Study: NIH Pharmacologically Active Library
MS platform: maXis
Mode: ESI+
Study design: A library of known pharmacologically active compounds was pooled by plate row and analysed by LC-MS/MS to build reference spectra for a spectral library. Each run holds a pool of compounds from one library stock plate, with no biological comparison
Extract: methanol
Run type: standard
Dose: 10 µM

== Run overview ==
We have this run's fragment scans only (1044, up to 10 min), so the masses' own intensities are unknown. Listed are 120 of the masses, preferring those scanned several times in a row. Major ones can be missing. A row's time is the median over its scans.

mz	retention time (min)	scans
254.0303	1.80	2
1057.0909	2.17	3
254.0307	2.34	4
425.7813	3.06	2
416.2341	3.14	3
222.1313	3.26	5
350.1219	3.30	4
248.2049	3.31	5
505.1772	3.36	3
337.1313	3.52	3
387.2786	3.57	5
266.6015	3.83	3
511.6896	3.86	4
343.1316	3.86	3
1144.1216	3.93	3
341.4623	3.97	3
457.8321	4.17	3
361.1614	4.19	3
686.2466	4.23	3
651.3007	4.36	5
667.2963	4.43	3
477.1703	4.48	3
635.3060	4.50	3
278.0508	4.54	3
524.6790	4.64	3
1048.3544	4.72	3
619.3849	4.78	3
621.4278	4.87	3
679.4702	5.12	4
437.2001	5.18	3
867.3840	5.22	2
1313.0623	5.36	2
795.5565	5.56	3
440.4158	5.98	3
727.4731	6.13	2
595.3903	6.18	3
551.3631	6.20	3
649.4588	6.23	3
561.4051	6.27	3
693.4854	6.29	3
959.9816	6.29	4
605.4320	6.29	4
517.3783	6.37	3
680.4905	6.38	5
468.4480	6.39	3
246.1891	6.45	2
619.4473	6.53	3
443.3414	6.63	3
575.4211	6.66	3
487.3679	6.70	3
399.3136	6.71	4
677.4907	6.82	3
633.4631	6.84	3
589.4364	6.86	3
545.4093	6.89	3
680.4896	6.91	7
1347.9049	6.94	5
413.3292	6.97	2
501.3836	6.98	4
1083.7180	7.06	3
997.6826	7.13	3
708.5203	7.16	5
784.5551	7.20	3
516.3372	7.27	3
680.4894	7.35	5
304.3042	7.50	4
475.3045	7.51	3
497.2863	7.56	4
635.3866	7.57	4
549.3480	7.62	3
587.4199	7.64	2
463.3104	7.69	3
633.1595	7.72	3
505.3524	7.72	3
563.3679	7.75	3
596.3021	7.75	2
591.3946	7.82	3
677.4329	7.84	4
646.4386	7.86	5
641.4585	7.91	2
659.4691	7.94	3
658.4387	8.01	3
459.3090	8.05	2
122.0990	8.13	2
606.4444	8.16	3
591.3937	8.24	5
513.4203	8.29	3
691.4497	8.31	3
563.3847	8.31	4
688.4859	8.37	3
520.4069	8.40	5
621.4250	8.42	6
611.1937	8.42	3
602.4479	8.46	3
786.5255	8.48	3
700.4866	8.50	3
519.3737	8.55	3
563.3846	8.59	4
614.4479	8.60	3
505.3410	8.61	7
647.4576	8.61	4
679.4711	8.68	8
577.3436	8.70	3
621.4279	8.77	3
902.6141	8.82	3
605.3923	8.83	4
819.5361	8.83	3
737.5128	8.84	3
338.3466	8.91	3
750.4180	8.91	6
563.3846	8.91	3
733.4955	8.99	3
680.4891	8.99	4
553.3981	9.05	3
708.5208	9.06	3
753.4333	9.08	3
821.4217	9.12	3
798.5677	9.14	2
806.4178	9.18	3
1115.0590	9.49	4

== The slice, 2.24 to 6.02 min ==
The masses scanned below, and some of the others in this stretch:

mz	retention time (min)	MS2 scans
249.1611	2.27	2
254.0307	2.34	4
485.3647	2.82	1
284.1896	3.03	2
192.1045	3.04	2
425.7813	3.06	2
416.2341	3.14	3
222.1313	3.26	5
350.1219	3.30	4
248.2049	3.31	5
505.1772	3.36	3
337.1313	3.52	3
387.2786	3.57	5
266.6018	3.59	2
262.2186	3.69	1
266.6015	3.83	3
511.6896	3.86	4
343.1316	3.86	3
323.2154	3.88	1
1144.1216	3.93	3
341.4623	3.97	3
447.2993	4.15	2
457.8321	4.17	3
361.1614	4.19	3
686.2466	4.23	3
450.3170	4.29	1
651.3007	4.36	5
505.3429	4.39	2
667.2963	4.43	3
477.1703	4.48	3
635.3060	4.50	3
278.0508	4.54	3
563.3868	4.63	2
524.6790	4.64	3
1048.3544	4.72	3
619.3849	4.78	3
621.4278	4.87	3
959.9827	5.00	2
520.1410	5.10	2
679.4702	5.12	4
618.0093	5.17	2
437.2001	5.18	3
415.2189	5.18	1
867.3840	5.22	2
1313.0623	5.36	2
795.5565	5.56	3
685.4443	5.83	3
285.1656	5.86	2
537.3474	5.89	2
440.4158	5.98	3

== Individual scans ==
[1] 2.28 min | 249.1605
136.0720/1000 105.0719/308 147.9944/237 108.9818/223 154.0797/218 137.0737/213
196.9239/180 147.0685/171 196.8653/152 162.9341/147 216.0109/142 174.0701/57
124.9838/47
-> Tentative composition C14H21N2O2+. Another ion of the same compound would help confirm this. Much of the strong signal is not assigned to this ion.

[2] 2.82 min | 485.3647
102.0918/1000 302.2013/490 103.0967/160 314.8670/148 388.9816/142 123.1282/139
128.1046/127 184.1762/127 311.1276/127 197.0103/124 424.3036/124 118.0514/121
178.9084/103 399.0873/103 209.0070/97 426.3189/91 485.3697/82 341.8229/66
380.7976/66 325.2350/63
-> Tentative composition C26H49N2O6+. This scan alone may not settle the call.

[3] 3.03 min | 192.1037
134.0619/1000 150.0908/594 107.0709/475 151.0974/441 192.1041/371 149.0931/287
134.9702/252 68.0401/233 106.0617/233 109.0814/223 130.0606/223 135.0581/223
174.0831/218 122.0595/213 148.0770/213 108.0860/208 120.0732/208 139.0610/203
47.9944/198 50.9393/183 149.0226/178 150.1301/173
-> Composition C11H14NO2+; not identified further. This scan alone may not settle the call. Much of the strong signal is not assigned to this ion.

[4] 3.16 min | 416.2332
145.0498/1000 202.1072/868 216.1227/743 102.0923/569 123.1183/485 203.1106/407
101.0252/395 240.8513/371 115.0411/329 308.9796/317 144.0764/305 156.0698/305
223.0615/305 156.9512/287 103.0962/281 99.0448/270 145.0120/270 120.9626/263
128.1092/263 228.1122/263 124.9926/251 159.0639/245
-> Ion C20H34NO8+, likely [M+H]+ of C20H33NO8; structure open. This scan alone may not settle the call. Confidence 0.81.
Possible structures for C20H33NO8 [M+H]+ (probability): 0.13 COC(=O)CCC(=O)OCCN1C(C)(C)CC(OC(=O)CCC(=O)O)CC1(C)C (in silico); 0.87 none of these
Assigned peaks: 216.1227 C10H18NO4+; 202.1072 C9H16NO4+; 159.0639 C7H11O4+; 145.0498 C6H9O4+; 145.0120 C5H5O5+; 123.1183 C9H15+; 102.0923 C5H12NO+; 99.0448 C5H7O2+

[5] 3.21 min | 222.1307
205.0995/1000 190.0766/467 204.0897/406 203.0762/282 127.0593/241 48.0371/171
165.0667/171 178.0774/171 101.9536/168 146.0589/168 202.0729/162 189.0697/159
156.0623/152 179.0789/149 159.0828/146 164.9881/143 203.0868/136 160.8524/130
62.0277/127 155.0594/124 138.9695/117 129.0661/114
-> Tentative composition C16H16N+. Much of the strong signal is not assigned to this ion.

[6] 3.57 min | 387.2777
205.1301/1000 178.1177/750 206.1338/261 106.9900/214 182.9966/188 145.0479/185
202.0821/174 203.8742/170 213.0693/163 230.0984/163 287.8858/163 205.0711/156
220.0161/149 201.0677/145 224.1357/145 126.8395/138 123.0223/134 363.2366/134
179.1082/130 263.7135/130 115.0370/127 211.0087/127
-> Tentative composition C20H36N4NaO2+. This scan alone may not settle the call. Confidence 0.73.
Assigned peaks: 224.1357 C9H19N3NaO2+; 205.1301 C10H18N2NaO+; 202.0821 C10H13NNaO2+; 179.1082 C11H15O2+; 145.0479 C5H6N4Na+

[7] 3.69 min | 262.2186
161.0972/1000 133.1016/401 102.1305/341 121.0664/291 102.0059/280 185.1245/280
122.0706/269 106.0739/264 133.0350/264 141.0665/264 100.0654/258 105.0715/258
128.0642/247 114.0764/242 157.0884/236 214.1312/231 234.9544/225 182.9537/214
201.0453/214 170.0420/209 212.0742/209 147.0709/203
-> Tentative composition C17H28NO+. Much of the strong signal is not assigned to this ion.

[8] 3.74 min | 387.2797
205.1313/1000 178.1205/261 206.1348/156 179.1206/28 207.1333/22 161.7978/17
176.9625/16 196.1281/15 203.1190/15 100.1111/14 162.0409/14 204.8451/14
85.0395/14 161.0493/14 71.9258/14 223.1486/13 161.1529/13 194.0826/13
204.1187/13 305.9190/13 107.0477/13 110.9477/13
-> Tentative composition C20H36N4NaO2+. Confidence 0.78.

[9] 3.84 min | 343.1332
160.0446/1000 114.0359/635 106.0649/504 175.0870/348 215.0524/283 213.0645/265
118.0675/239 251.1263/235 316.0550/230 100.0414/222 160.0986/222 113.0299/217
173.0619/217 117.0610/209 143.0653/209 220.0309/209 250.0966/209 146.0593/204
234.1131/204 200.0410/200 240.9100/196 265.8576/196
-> Tentative composition C21H20NaO3+. Another ion of the same compound would help confirm this. Much of the strong signal is not assigned to this ion.

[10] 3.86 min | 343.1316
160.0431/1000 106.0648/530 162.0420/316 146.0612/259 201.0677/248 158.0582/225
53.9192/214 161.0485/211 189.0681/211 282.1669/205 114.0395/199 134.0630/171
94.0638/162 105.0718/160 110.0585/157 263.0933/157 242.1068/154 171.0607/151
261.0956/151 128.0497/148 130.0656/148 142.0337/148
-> Composition C21H20NaO3+; not identified further. Another ion of the same compound would help confirm this. Much of the strong signal is not assigned to this ion.

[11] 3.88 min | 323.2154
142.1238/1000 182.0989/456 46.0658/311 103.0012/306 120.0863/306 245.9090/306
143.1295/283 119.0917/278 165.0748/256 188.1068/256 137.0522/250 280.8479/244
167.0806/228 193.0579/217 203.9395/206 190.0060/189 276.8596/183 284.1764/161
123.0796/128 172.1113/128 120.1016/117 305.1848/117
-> Tentative composition C21H27N2O+. This scan alone may not settle the call. Much of the strong signal is not assigned to this ion.

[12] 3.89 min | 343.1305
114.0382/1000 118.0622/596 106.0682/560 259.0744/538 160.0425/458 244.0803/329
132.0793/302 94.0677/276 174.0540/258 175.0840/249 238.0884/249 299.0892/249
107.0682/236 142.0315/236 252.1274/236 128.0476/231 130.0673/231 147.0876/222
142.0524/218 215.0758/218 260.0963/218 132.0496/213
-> Tentative composition C21H20NaO3+. Another ion of the same compound would help confirm this. Much of the strong signal is not assigned to this ion.

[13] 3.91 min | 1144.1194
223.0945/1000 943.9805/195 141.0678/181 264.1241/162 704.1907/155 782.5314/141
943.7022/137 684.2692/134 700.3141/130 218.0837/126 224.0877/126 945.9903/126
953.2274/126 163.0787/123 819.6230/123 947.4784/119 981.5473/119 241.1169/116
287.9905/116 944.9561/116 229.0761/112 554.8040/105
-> Tentative composition C75H147O6+.

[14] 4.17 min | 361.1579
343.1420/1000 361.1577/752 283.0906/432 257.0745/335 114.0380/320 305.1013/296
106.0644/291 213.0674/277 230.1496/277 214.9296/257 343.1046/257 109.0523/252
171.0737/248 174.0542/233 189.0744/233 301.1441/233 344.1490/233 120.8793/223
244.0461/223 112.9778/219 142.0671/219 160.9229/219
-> [M+H]+ of C19H21FN2O4; best candidate, uncertain: nadifloxacin, CC1CCc2c(N3CCC(O)CC3)c(F)cc3c(=O)c(C(=O)O)cn1c23. Confidence 0.58.
Possible structures for C19H21FN2O4 [M+H]+ (probability): 0.58 nadifloxacin, CC1CCc2c(N3CCC(O)CC3)c(F)cc3c(=O)c(C(=O)O)cn1c23; 0.42 none of these
Assigned peaks: 361.1577 precursor; 343.1420 C19H20FN2O3+; 301.1441 C18H21O4+; 142.0671 C7H9FNO+

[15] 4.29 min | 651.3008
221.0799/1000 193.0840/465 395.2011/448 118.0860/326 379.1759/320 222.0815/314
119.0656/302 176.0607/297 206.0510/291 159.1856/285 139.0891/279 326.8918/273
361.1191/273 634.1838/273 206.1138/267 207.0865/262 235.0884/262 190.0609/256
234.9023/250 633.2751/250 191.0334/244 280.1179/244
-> [2M+Na]+ of C19H23ClN2; probably Clomipramine, CN(C)CCCN1c2ccccc2CCc2ccc(Cl)cc21 or a near isomer. Another ion of the same compound would help confirm this. Confidence 0.76.
Assigned peaks: 207.0865 C12H12N2Na+; 206.0510 C9H14Cl2N+; 190.0609 C12H9NNa+; 159.1856 C9H23N2+

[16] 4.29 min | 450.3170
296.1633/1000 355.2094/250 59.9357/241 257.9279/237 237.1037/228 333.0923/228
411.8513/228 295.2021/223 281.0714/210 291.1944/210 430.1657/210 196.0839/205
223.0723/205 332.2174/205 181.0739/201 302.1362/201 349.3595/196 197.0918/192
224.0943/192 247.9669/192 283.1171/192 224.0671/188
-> Tentative composition C28H40N3O2+. This scan alone may not settle the call. Much of the strong signal is not assigned to this ion.

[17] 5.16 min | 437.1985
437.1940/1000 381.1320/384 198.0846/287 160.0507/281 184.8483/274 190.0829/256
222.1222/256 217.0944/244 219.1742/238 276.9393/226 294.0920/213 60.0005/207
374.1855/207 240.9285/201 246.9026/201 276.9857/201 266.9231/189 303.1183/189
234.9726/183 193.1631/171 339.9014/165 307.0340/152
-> Tentative composition C24H30NaO6+. Another ion of the same compound would help confirm this.

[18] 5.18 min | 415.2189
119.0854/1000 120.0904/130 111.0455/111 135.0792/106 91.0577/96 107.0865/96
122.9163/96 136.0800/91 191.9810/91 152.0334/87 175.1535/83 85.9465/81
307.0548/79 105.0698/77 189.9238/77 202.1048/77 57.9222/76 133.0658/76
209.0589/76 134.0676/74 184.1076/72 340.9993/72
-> Tentative composition C24H32ClN2O2+. This scan alone may not settle the call. Confidence 0.76.
Assigned peaks: 209.0589 C14H9O2+; 135.0792 C9H11O+; 133.0658 C9H9O+; 119.0854 C9H11+; 111.0455 C6H7O2+; 107.0865 C8H11+; 105.0698 C8H9+

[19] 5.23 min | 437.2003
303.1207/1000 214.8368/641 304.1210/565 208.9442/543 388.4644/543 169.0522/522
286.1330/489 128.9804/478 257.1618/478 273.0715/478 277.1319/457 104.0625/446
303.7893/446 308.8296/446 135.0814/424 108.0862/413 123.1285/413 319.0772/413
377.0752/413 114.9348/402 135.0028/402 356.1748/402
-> Tentative composition C24H31ClN2NaO2+. Another ion of the same compound would help confirm this. Confidence 0.57.
Assigned peaks: 303.1207 C15H21ClN2NaO+; 169.0522 C8H10ClN2+; 135.0814 C9H11O+; 128.9804 C2H3ClN2NaO+

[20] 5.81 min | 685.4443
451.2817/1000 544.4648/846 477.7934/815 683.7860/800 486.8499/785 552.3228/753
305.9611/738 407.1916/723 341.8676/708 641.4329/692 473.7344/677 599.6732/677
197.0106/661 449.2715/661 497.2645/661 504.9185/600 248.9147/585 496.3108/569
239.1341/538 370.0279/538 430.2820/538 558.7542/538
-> Tentative composition C42H63NaO4P+. Another ion of the same compound would help confirm this.

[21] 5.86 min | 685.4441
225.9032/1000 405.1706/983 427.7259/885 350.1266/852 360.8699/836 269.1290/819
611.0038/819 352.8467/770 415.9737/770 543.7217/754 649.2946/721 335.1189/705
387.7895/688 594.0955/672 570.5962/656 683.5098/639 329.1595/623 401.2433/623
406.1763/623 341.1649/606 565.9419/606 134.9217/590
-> Tentative composition C42H63NaO4P+. Another ion of the same compound would help confirm this. Much of the strong signal is not assigned to this ion.

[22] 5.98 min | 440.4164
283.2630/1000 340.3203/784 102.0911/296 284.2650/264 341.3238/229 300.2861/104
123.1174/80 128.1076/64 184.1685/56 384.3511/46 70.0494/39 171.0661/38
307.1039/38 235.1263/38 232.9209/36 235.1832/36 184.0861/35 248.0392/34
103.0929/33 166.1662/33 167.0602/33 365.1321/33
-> Ion C27H54NO3+, likely [M+H]+ of C27H53NO3; structure open. Confidence 0.83.
Possible structures for C27H53NO3 [M+H]+ (probability): 0.22 CCCCCCCCCCCCCCCC(=O)OCCN1C(C)(C)CC(O)CC1(C)C (in silico); 0.78 none of these
Assigned peaks: 340.3203 C21H42NO2+; 300.2861 C18H38NO2+; 283.2630 C18H35O2+; 184.1685 C11H22NO+; 128.1076 C7H14NO+; 123.1174 C9H15+; 102.0911 C5H12NO+

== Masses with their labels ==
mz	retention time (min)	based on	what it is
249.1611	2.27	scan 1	tentatively C14H21N2O2+ (the spectrum may be mixed)
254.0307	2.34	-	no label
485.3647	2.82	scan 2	tentatively C26H49N2O6+
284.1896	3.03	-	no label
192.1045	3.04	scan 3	probably C11H14NO2+ (the spectrum may be mixed)
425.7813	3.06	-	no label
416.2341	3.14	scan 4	probably C20H33NO8 [M+H]+
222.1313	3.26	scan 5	tentatively C16H16N+ (the spectrum may be mixed)
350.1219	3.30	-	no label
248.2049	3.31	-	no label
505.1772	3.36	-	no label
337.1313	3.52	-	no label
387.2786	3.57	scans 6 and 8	tentatively C20H36N4NaO2+
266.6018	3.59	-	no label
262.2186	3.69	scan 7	tentatively C17H28NO+ (the spectrum may be mixed)
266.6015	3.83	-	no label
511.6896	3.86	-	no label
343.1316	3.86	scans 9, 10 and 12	tentatively C21H20NaO3+ (the spectrum may be mixed)
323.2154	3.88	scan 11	tentatively C21H27N2O+ (the spectrum may be mixed)
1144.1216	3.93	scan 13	tentatively C75H147O6+
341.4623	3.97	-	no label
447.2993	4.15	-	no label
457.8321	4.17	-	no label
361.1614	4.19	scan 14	tentatively nadifloxacin, C19H21FN2O4 [M+H]+
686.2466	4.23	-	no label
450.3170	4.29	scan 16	tentatively C28H40N3O2+ (the spectrum may be mixed)
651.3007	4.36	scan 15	likely Clomipramine or an isomer, C19H23ClN2 [2M+Na]+
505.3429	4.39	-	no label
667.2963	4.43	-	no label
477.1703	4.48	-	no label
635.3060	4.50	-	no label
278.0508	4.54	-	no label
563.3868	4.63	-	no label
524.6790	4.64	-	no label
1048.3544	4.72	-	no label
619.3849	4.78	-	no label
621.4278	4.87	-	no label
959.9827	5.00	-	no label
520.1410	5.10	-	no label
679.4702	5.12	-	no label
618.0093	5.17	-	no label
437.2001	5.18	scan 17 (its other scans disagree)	tentatively C24H30NaO6+
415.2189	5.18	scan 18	tentatively C24H32ClN2O2+
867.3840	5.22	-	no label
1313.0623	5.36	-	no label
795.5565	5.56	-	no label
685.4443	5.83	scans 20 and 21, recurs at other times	tentatively C42H63NaO4P+ (perhaps background, or a peak's tail)
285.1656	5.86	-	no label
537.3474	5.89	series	likely a PEG-type polymer or detergent, in a series 44.026 Da apart in neutral mass
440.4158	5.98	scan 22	probably C27H53NO3 [M+H]+